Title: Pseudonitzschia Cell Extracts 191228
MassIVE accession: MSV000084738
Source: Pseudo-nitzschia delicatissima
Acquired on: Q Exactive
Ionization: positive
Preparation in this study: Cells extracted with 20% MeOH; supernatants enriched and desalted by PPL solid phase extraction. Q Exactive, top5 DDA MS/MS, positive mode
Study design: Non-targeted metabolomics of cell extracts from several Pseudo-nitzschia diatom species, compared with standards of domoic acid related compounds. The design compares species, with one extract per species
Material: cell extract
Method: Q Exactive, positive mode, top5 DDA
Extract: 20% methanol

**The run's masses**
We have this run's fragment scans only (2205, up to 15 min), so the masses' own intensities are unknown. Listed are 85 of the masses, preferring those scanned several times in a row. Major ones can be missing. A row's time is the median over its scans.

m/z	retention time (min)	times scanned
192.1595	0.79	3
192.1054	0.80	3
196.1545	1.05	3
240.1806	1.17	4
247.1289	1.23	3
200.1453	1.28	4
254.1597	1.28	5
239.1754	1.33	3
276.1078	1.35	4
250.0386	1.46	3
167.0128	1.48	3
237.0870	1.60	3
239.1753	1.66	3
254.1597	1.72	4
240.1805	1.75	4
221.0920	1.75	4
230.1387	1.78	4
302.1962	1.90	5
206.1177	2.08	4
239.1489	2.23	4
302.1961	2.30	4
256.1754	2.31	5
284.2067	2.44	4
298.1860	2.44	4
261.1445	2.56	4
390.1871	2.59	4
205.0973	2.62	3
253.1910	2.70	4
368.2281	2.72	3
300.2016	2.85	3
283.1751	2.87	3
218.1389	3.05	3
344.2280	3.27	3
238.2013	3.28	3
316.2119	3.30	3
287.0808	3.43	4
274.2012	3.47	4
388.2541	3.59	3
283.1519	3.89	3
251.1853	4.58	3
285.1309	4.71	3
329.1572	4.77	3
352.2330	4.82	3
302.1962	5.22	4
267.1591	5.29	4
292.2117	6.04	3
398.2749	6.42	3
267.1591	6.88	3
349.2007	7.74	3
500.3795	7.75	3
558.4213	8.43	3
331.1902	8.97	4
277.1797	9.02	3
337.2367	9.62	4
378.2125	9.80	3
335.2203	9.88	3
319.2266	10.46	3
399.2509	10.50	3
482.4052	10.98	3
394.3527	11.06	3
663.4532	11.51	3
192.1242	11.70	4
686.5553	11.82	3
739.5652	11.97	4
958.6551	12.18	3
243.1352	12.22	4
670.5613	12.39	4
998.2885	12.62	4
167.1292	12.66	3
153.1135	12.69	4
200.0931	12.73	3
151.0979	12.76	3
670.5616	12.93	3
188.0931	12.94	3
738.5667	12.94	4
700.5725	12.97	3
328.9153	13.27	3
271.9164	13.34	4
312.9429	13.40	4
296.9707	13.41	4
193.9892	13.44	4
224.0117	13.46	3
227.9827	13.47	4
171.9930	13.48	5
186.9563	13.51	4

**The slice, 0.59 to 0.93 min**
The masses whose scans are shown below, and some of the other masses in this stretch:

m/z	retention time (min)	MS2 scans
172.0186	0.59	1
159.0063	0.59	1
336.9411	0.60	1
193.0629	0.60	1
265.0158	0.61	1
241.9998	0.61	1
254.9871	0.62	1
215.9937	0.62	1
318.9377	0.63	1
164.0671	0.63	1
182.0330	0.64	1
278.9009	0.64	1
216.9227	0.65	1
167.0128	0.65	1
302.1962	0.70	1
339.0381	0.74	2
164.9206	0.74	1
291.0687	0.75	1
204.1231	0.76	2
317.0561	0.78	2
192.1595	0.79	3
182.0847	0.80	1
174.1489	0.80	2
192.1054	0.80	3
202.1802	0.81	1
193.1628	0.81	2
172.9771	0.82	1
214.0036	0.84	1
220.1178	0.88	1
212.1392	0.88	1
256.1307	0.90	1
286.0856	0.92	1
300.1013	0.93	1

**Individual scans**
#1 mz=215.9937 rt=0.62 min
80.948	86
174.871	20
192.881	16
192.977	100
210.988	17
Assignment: Reads as inorganic or metal-containing ion.

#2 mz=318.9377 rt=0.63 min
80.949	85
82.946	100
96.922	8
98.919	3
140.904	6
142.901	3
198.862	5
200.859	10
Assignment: Reads as inorganic or metal-containing ion.

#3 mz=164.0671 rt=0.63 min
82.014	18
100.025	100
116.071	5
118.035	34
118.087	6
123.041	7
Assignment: Likely magnesium adduct ion: MgC6H10N3O+.

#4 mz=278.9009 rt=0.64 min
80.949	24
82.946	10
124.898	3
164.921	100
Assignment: Reads as inorganic or metal-containing ion.

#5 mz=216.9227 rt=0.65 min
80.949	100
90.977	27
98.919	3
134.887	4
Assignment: Likely salt cluster ion: C2O2ClF3Na3+.

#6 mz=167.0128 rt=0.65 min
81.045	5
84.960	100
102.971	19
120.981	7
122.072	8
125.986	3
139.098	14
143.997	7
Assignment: Reads as inorganic or metal-containing ion.

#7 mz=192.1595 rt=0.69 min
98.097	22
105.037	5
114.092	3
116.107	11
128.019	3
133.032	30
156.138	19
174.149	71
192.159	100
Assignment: Neutral formula C9H21NO3 ([M+H]+); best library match Triisopropanolamine, SMILES CC(O)CN(CC(C)O)CC(C)O.
Assigned peaks: m/z 98.097 C6H12N+; m/z 114.092 C6H12NO+; m/z 116.107 C6H14NO+ (C3H8O2 lost); m/z 156.138 C9H18NO+ (2 H2O lost); m/z 174.149 C9H20NO2+ (H2O lost); m/z 192.159 C9H22NO3+ precursor

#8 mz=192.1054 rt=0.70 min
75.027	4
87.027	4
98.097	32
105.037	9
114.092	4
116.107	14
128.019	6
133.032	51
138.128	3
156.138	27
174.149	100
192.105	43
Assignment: Tentative composition C8H18NO2S+.

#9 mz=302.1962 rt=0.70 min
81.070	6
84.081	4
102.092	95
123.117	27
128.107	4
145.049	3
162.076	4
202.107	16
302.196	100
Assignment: [M+H]+ of C15H27NO5; a weak lead is CC1(C)CC(OC(=O)CCC(=O)O)CC(C)(C)N1CCO or something close to it.
Assigned peaks: m/z 81.070 C6H9+; m/z 84.081 C5H10N+; m/z 102.092 C5H12NO+; m/z 123.117 C9H15+; m/z 128.107 C7H14NO+; m/z 162.076 C6H12NO4+; m/z 202.107 C9H16NO4+; m/z 302.196 C15H28NO5+ precursor

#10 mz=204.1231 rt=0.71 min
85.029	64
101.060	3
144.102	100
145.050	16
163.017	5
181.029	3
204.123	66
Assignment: Composition C9H18NO4+; not identified further.
Assigned peaks: m/z 85.029 C4H5O2+; m/z 144.102 C7H14NO2+ (C2H4O2 lost); m/z 145.050 C6H9O4+ (C3H9N lost); m/z 204.123 C9H18NO4+ precursor

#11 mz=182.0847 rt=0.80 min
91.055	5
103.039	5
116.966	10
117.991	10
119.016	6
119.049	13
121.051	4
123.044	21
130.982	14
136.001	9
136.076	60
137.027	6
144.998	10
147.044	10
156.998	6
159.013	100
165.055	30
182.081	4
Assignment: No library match. Formula: undetermined.

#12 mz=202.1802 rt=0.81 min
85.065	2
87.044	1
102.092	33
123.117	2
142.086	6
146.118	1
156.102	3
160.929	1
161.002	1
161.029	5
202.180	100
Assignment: Tentatively 4-Hydroxy-1-(2-hydroxyethyl)-2,2,6,6-tetramethylpiperidine, CC1(C)CC(O)CC(C)(C)N1CCO (C11H23NO2, [M+H]+). A better scan would help confirm this.
Ranked candidates for C11H23NO2 [M+H]+: 66% 4-Hydroxy-1-(2-hydroxyethyl)-2,2,6,6-tetramethylpiperidine, CC1(C)CC(O)CC(C)(C)N1CCO; 3% 1-(2-hydroxyethyl)-2,2,5,6-tetramethylpiperidin-4-ol, CC1C(O)CC(C)(C)N(CCO)C1C; 31% not listed
Assigned peaks: m/z 85.065 C5H9O+; m/z 102.092 C5H12NO+; m/z 123.117 C9H15+; m/z 202.180 C11H24NO2+ precursor

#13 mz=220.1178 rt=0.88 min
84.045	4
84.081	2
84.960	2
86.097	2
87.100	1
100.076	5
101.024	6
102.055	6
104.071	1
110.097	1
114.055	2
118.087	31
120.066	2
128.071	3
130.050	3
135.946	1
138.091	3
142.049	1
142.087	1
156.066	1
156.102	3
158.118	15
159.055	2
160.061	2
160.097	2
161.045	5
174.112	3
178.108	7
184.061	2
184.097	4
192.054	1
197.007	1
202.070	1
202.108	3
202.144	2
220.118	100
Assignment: Ion C9H18NO5+, likely [M+H]+ of C9H17NO5; structure open.
Ranked candidates for C9H17NO5 [M+H]+: 15% CC(C)C(NC(C(=O)O)C(C)O)C(=O)O; 85% not listed
Assigned peaks: m/z 84.045 C4H6NO+; m/z 84.081 C5H10N+; m/z 86.097 C5H12N+; m/z 100.076 C5H10NO+; m/z 101.024 C4H5O3+; m/z 102.055 C4H8NO2+; m/z 104.071 C4H10NO2+; m/z 114.055 C5H8NO2+; m/z 118.087 C5H12NO2+; m/z 120.066 C4H10NO3+; m/z 128.071 C6H10NO2+ (C3H8O3 lost); m/z 130.050 C5H8NO3+ (C4H10O2 lost); m/z 138.091 C8H12NO+; m/z 142.087 C7H12NO2+ (C2H6O3 lost); m/z 156.066 C7H10NO3+; m/z 156.102 C8H14NO2+ (CH2O2 + H2O lost); m/z 158.118 C8H16NO2+ (CH2O3 lost); m/z 160.061 C6H10NO4+ (C3H8O lost); m/z 160.097 C7H14NO3+ (C2H4O2 lost); m/z 161.045 C6H9O5+ (C3H9N lost); m/z 174.112 C8H16NO3+ (CH2O2 lost); m/z 178.108 C7H16NO4+ (C2H2O lost); m/z 184.097 C9H14NO3+ (2 H2O lost); m/z 202.108 C9H16NO4+ (H2O lost); m/z 220.118 C9H18NO5+ precursor

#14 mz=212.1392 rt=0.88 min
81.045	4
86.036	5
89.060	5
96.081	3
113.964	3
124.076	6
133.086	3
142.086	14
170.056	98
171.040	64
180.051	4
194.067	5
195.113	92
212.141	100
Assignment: Tentative composition C10H18N3O2+. This spectrum alone may not be enough to confirm it.

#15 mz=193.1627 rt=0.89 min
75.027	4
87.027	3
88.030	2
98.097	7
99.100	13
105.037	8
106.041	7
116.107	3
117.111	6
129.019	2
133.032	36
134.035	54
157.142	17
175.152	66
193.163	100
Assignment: Composition C9H22NO3+; not identified further. The selected precursor is its M+1 isotope peak.

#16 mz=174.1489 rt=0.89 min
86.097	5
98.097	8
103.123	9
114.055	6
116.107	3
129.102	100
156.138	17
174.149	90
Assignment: This mass peaks at the same time as that of scan 7, and together they fit one molecule, C9H21NO3, as [M+H]+ there and [M+H-H2O]+ here. So this ion is probably C9H20NO2+.

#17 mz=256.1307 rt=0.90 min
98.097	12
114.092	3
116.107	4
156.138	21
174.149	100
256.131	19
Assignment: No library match. Ranked ion formulas (unconfirmed): C9H23NO5P+, score 0.15; C11H23KNO3+, score 0.09. Small ions: 174.149 C9H20NO2+, 156.138 C9H18NO+, 98.097 C6H12N+.

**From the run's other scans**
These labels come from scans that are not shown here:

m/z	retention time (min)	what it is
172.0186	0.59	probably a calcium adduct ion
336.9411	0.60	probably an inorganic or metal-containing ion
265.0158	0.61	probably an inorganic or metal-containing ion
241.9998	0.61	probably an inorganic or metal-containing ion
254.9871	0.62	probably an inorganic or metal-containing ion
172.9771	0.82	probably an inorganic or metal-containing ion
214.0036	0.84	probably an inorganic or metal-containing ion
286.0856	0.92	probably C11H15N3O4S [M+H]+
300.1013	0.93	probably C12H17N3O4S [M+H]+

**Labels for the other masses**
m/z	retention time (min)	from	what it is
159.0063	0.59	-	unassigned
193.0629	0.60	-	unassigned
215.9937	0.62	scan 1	probably an inorganic or metal-containing ion
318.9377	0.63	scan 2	probably an inorganic or metal-containing ion
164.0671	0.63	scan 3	probably a magnesium adduct ion
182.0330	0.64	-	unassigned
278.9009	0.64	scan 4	probably an inorganic or metal-containing ion
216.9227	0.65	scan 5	probably a salt cluster ion
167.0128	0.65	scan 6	probably an inorganic or metal-containing ion
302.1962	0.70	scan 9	tentatively CC1(C)CC(OC(=O)CCC(=O)O)CC(C)(C)N1CCO or an isomer, C15H27NO5 [M+H]+, usually a lab contaminant
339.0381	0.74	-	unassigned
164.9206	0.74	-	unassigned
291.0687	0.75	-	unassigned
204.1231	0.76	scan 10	C9H18NO4+
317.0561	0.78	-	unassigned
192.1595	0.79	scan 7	putatively Triisopropanolamine, C9H21NO3 [M+H]+, usually a lab contaminant
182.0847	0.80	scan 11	unassigned
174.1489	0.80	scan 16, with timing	probably [M+H-H2O]+ of the molecule that gives 192.1595 (putatively Triisopropanolamine), usually a lab contaminant
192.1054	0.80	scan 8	tentatively C8H18NO2S+
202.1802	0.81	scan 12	tentatively 4-Hydroxy-1-(2-hydroxyethyl)-2,2,6,6-tetramethylpiperidine, C11H23NO2 [M+H]+, usually a lab contaminant
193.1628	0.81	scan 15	perhaps an isotope peak of C9H22NO3+
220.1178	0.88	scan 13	probably C9H17NO5 [M+H]+
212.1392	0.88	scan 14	tentatively C10H18N3O2+
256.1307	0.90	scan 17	unassigned

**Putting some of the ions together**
- At 0.79 min, 2 masses probably come from one molecule, putatively Triisopropanolamine (C9H21NO3), usually a lab contaminant: 192.1595 [M+H]+ and 174.1489 [M+H-H2O]+.